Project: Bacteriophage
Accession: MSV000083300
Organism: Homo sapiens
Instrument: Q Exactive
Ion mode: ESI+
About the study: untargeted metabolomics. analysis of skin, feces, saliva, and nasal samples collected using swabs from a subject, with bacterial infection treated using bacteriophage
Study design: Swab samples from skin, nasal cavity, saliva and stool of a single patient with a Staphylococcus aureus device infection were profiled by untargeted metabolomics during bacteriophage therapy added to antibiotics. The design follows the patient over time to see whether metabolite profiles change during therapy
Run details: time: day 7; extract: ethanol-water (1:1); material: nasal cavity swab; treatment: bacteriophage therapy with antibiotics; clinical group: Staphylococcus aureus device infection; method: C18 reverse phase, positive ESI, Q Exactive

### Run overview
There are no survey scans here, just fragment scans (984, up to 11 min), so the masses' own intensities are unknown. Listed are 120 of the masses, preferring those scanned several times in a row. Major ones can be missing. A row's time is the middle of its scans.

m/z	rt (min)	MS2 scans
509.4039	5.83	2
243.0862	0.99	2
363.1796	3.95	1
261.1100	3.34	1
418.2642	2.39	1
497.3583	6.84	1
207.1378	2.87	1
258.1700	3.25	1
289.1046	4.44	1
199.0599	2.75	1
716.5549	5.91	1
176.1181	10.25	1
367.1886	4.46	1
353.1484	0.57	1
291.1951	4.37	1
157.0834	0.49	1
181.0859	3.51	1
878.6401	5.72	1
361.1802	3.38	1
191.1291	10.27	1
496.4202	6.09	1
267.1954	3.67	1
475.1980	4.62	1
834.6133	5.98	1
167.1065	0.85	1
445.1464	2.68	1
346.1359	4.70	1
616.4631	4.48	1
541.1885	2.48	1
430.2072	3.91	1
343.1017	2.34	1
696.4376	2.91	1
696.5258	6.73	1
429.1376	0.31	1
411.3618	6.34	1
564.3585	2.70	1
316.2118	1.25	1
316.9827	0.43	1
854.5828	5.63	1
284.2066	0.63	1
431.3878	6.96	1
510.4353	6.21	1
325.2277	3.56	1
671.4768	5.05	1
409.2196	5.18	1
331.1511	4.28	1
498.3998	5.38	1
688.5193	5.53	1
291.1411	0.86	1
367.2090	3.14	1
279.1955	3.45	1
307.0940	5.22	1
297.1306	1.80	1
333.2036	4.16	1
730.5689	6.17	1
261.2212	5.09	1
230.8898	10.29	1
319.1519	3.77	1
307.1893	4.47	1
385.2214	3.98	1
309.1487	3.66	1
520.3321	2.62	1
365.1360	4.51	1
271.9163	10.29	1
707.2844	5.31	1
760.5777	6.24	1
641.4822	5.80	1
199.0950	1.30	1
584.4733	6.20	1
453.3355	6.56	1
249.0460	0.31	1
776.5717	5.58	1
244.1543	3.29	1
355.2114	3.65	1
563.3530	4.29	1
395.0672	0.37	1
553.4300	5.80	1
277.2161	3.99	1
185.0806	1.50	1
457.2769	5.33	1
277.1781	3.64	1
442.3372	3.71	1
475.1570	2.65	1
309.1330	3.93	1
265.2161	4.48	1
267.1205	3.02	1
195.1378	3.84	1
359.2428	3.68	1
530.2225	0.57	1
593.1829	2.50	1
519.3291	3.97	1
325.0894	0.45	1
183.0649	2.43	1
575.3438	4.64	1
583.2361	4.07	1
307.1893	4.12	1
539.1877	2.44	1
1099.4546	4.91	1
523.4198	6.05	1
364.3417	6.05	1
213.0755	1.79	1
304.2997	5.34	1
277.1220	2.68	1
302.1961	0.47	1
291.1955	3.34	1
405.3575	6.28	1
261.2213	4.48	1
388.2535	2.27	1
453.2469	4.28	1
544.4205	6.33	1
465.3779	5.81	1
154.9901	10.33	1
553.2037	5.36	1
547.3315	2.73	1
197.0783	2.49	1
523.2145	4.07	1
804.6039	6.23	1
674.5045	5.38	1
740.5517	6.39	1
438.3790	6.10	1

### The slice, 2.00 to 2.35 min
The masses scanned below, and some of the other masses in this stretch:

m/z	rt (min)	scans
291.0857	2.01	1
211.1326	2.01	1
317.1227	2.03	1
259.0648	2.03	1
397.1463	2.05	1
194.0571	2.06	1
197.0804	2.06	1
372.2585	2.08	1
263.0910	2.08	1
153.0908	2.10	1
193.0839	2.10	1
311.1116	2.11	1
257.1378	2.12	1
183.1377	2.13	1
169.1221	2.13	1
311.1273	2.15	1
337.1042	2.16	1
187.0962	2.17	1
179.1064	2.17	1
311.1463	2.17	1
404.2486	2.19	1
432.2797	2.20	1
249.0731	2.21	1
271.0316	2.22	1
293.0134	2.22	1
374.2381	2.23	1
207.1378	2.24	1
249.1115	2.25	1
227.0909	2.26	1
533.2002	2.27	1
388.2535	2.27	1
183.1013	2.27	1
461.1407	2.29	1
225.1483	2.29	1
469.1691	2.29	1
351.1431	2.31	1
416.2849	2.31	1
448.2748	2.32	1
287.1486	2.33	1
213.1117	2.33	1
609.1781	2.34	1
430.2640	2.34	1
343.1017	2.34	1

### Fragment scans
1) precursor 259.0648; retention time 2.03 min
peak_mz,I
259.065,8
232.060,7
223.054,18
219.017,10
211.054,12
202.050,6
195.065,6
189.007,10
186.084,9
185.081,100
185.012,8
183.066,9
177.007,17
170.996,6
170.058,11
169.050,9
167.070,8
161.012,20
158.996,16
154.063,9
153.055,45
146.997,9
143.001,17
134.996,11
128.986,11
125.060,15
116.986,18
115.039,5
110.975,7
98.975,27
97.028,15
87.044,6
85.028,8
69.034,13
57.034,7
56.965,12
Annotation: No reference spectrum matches. No confident formula. Small ions: 169.050 C8H9O4+, 153.055 C8H9O3+, 125.060 C7H9O2+, 115.039 C5H7O3+, 97.028 C5H5O2+, 87.044 C4H7O2+, 85.028 C4H5O2+, 69.034 C4H5O+, 57.034 C3H5O+.

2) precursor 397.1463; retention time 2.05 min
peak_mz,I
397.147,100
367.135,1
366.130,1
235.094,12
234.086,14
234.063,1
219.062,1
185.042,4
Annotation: [M+Na]+ of C17H26O9; a weak lead is Dihydrosyringin, COc1cc(CCCO)cc(OC)c1OC1OC(CO)C(O)C(O)C1O or something close to it.
Peak assignments:
  397.147: C17H26NaO9+ (precursor)
  367.135: C16H24NaO8+ loss of CH2O
  235.094: C11H16NaO4+ loss of C6H10O5
  234.086: C11H15NaO4+•
  219.062: C10H12NaO4+ loss of C7H14O5
  185.042: C6H10NaO5+

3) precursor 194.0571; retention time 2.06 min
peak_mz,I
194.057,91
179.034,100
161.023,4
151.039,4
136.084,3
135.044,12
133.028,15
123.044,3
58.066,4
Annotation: Likely calcium adduct ion: CaC4H14N2O4+.

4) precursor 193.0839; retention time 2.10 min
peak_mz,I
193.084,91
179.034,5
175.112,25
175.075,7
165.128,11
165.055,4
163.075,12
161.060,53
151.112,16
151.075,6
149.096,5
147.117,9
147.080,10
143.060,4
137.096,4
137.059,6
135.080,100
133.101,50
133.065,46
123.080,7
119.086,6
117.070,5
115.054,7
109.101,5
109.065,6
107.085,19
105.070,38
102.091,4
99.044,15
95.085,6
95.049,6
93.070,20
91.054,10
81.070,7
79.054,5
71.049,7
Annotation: Ion formula probably C9H14NaO3+. This scan alone may not settle the call.
Peak assignments:
  193.084: C9H14NaO3+ (precursor)
  151.075: C9H11O2+
  137.059: C8H9O2+
  135.080: C9H11O+
  133.065: C9H9O+
  123.080: C8H11O+ loss of CH3NaO2
  119.086: C9H11+
  117.070: C9H9+
  115.054: C9H7+
  109.101: C8H13+ loss of CHNaO3
  109.065: C7H9O+ loss of C2H5NaO2
  107.085: C8H11+ loss of CH3NaO3
  105.070: C8H9+
  99.044: C5H7O2+ loss of C4H7NaO
  95.085: C7H11+ loss of C2H3NaO3
  95.049: C6H7O+ loss of C3H7NaO2
  93.070: C7H9+ loss of C2H5NaO3
  91.054: C7H7+
  81.070: C6H9+ loss of C3H5NaO3
  79.054: C6H7+ loss of C3H7NaO3
  71.049: C4H7O+ loss of C5H7NaO2

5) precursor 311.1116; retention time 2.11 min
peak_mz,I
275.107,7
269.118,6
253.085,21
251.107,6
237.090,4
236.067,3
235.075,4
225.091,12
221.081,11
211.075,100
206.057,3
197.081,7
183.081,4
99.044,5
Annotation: Ion formula probably C15H19O7+.
Peak assignments:
  221.081: C12H13O4+ loss of C3H6O3
  211.075: C14H11O2+
  197.081: C10H13O4+ loss of C5H6O3
  99.044: C5H7O2+

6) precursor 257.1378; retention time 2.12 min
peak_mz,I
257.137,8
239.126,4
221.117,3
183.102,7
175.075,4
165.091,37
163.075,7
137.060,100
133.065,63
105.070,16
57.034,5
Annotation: [M+H]+ of C13H20O5; best candidate, uncertain: 2-[4-(3-Hydroxypropyl)-2-methoxyphenoxy]-1,3-propanediol, COc1cc(CCCO)ccc1OC(CO)CO.
Peak assignments:
  257.137: C13H21O5+ (precursor)
  183.102: C10H15O3+ loss of C3H6O2
  175.075: C11H11O2+
  165.091: C10H13O2+ loss of C3H8O3
  163.075: C10H11O2+
  137.060: C8H9O2+ loss of C5H12O3
  133.065: C9H9O+
  105.070: C8H9+ loss of C5H12O5
  57.034: C3H5O+
Possible structures for C13H20O5 [M+H]+ (probability):
  2-[4-(3-Hydroxypropyl)-2-methoxyphenoxy]-1,3-propanediol, COc1cc(CCCO)ccc1OC(CO)CO, p=0.65
  other, p=0.35

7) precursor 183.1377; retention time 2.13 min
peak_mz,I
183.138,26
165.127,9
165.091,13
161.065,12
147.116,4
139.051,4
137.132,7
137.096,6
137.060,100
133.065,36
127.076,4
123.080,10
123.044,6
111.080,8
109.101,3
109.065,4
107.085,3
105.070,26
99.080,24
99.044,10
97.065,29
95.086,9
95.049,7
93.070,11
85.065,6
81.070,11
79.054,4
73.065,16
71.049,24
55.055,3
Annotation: C11H19O2+; most likely C11H18O2 as [M+H]+. No structure assigned.

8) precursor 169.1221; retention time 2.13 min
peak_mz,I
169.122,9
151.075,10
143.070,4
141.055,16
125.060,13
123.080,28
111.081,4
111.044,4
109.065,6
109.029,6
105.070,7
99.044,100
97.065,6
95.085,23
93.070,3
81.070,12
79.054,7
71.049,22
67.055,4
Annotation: C10H17O2+; most likely C10H16O2 as [M+H]+. No structure assigned.
Peak assignments:
  169.122: C10H17O2+ (precursor)
  125.060: C7H9O2+ loss of C3H8
  123.080: C8H11O+ loss of C2H6O
  111.081: C7H11O+ loss of C3H6O
  109.065: C7H9O+ loss of C3H8O
  105.070: C8H9+
  99.044: C5H7O2+ loss of C5H10
  97.065: C6H9O+ loss of C4H8O
  95.085: C7H11+ loss of C3H6O2
  81.070: C6H9+ loss of C4H8O2
  79.054: C6H7+ loss of C4H10O2
  71.049: C4H7O+ loss of C6H10O

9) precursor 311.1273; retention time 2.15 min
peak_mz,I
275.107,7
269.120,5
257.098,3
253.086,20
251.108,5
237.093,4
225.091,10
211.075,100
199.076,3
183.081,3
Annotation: C19H19O4+; most likely C19H18O4 as [M+H]+. No structure assigned.
Peak assignments:
  275.107: C19H15O2+ loss of 2 H2O
  253.086: C16H13O3+ loss of C3H6O
  251.108: C17H15O2+ loss of C2H4O2
  225.091: C15H13O2+ loss of C4H6O2
  211.075: C14H11O2+ loss of C5H8O2
Possible structures for C19H18O4 [M+H]+ (probability):
  O=C1CCc2ccc(O)c(c2)-c2cc(ccc2O)CCC(=O)C1 (in silico), p=0.11
  O=C1C=CC(O)Cc2ccc(O)c(c2)-c2cc(ccc2O)CC1, p=0.06
  other, p=0.83

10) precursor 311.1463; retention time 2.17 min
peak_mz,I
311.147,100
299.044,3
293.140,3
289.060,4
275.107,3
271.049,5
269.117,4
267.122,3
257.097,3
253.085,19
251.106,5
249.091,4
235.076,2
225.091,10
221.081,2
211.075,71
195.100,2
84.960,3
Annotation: Composition C14H24NaO6+; not identified further. This scan alone may not settle the call.

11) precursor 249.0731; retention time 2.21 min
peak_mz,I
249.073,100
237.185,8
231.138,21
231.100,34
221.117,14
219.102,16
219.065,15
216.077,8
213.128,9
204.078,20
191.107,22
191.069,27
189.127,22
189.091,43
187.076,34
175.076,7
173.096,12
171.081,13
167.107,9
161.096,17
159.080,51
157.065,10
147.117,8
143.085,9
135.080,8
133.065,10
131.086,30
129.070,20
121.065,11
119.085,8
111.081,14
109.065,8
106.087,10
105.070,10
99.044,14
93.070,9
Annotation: Composition C11H14NaO5+; not identified further. Another ion of the same compound would help confirm this.

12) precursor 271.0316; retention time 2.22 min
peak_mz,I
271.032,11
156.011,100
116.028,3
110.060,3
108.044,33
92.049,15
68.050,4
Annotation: Level 2: sulfamethizole | C9H10N4O2S2 | [M+H]+ | Cc1nnc(NS(=O)(=O)c2ccc(N)cc2)s1. (Benzene and substituted derivatives).
Peak assignments:
  271.032: C9H11N4O2S2+ (precursor)
  156.011: C6H6NO2S+ loss of C3H5N3S
  116.028: C3H6N3S+ loss of C6H5NO2S
  110.060: C6H8NO+ loss of C3H3N3OS2
  108.044: C6H6NO+ loss of C3H5N3OS2
  92.049: C6H6N+ loss of C3H5N3O2S2

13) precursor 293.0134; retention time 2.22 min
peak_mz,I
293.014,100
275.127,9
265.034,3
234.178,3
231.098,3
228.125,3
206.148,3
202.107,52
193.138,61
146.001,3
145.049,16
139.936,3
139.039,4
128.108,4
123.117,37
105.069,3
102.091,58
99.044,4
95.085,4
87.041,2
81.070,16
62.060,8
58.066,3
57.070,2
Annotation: Comes out with scan 12, and together they fit one molecule, C9H10N4O2S2, as [M+H]+ there and [M+Na]+ here. So this ion is probably C9H10N4NaO2S2+.

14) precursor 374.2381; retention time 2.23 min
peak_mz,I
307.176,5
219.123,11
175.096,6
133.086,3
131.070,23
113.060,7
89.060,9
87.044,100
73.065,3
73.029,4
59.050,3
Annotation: Ion formula probably C15H36NO9+.
Peak assignments:
  307.176: C14H27O7+
  175.096: C8H15O4+
  131.070: C6H11O3+
  113.060: C6H9O2+
  89.060: C4H9O2+
  87.044: C4H7O2+
Possible structures for C15H32O9 [M+NH4]+ (probability):
  COC(O)COCCOCCOCCOCCOCCOCCO, p=0.41
  other, p=0.59

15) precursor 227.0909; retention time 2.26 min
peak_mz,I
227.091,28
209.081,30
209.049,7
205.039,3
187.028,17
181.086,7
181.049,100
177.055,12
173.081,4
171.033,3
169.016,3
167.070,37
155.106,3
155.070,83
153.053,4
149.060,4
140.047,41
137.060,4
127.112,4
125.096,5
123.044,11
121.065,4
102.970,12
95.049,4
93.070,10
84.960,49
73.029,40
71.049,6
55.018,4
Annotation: [M+H]+ of C11H14O5; best candidate, uncertain: COc1cc(C(=O)CCO)cc(OC)c1O. Likely class: Organooxygen compounds.
Peak assignments:
  227.091: C11H15O5+ (precursor)
  209.081: C11H13O4+ loss of H2O
  181.086: C10H13O3+ loss of CH2O2
  181.049: C9H9O4+ loss of C2H6O
  177.055: C10H9O3+
  173.081: C8H13O4+ loss of C3H2O
  167.070: C9H11O3+ loss of C2H4O2
  155.070: C8H11O3+ loss of C3H4O2
  149.060: C9H9O2+ loss of C2H6O3
  140.047: C7H8O3+•
  127.112: C8H15O+ loss of C3O4
  125.096: C8H13O+ loss of C3H2O4
  123.044: C7H7O2+ loss of C4H8O3
  95.049: C6H7O+ loss of C5H8O4
  93.070: C7H9+ loss of C4H6O5
  73.029: C3H5O2+ loss of C8H10O3
  71.049: C4H7O+ loss of C7H8O4
  55.018: C3H3O+ loss of C8H12O4
Possible structures for C11H14O5 [M+H]+ (probability):
  COc1cc(C(=O)CCO)cc(OC)c1O, p=0.70
  other, p=0.30

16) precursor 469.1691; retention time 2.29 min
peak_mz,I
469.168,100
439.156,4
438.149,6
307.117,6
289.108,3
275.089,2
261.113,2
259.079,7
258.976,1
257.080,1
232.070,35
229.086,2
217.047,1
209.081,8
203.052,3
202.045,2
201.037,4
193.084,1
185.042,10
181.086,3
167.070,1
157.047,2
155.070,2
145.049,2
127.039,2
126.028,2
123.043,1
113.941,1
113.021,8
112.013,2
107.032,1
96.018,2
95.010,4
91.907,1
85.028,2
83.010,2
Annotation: [M+Na]+ of C20H30O11; a weak lead is COc1cc(C=CCO)cc(OC)c1OC(CO)COC1OC(CO)C(O)C(O)C1O or something close to it.
Peak assignments:
  469.168: C20H30NaO11+ (precursor)
  439.156: C19H28NaO10+ loss of CH2O
  438.149: C19H27NaO10+•
  307.117: C16H19O6+
  275.089: C13H16NaO5+ loss of C7H14O6
  261.113: C15H17O4+
  259.079: C9H16NaO7+
  232.070: C11H13NaO4+•
  229.086: C14H13O3+
  209.081: C11H13O4+
  203.052: C6H12NaO6+
  201.037: C6H10NaO6+
  185.042: C6H10NaO5+
  181.086: C10H13O3+
  157.047: C5H10NaO4+
  155.070: C8H11O3+
  145.049: C6H9O4+
  127.039: C6H7O3+
  113.021: C3H6NaO3+
  95.010: C3H4NaO2+
  85.028: C4H5O2+
  83.010: C2H4NaO2+

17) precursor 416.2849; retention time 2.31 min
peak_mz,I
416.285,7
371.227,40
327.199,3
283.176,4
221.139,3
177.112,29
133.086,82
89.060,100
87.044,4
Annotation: C18H42NO9+; most likely C18H38O9 as [M+NH4]+. No structure assigned. Likely class: Organooxygen compounds.
Peak assignments:
  416.285: C18H42NO9+ (precursor)
  371.227: C16H35O9+ loss of C2H7N
  283.176: C12H27O7+ loss of C6H15NO2
  177.112: C8H17O4+
  133.086: C6H13O3+
  89.060: C4H9O2+
Possible structures for C18H38O9 [M+NH4]+ (probability):
  3,6,9,12,15,18,21,24-octaoxahexacosan-1-ol, CCOCCOCCOCCOCCOCCOCCOCCOCCO, p=0.41
  other, p=0.59

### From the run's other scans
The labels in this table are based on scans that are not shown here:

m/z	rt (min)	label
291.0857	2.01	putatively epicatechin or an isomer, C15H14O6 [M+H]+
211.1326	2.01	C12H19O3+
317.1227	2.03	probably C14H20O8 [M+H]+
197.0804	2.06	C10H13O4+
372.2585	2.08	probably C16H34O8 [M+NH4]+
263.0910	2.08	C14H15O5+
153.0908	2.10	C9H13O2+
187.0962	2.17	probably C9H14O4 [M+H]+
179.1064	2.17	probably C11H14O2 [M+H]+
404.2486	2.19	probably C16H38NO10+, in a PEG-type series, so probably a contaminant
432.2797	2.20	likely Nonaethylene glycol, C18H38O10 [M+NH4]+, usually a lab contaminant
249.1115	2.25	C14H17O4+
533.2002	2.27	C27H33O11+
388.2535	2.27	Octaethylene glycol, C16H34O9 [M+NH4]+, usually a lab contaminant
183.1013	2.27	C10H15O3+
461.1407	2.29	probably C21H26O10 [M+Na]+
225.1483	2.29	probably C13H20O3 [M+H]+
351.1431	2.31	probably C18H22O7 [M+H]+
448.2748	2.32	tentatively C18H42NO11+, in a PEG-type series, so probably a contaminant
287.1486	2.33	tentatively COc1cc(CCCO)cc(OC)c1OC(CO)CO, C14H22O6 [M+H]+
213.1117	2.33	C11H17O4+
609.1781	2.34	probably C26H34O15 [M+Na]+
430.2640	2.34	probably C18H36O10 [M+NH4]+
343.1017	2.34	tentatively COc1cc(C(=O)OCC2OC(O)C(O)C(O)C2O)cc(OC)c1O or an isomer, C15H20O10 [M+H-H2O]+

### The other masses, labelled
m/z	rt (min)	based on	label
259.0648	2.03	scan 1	not assigned
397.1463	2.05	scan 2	tentatively Dihydrosyringin or an isomer, C17H26O9 [M+Na]+
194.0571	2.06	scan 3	probably a calcium adduct ion
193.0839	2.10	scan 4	tentatively C9H14NaO3+
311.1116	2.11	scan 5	tentatively C15H19O7+
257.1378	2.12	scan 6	tentatively 2-[4-(3-Hydroxypropyl)-2-methoxyphenoxy]-1,3-propanediol, C13H20O5 [M+H]+
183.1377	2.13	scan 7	probably C11H18O2 [M+H]+
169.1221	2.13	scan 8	probably C10H16O2 [M+H]+
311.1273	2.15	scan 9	probably C19H18O4 [M+H]+
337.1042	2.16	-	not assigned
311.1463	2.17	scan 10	probably C14H24NaO6+
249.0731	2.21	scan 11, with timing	probably [M+Na]+ of the molecule that gives 227.0909 (tentatively COc1cc(C(=O)CCO)cc(OC)c1O)
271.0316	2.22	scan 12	putatively sulfamethizole, C9H10N4O2S2 [M+H]+, often an added standard
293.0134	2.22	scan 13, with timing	probably [M+Na]+ of the molecule that gives 271.0316 (putatively sulfamethizole), often an added standard
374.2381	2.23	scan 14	tentatively C15H36NO9+
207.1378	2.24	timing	probably [M+H-H2O]+ of the molecule that gives 225.1483 (C13H20O3)
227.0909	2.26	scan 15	tentatively COc1cc(C(=O)CCO)cc(OC)c1O, C11H14O5 [M+H]+
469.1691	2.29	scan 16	tentatively COc1cc(C=CCO)cc(OC)c1OC(CO)COC1OC(CO)C(O)C(O)C1O or an isomer, C20H30O11 [M+Na]+
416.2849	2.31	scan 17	probably C18H38O9 [M+NH4]+

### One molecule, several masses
- At 2.22 min, 2 masses probably come from one molecule, putatively sulfamethizole (C9H10N4O2S2), often an added standard: 271.0316 [M+H]+ and 293.0134 [M+Na]+.
- At 2.26 min, 2 masses probably come from one molecule, tentatively COc1cc(C(=O)CCO)cc(OC)c1O (C11H14O5): 227.0909 [M+H]+ and 249.0731 [M+Na]+.
- At 2.29 min, 2 masses probably come from one molecule, C13H20O3: 225.1483 [M+H]+ and 207.1378 [M+H-H2O]+.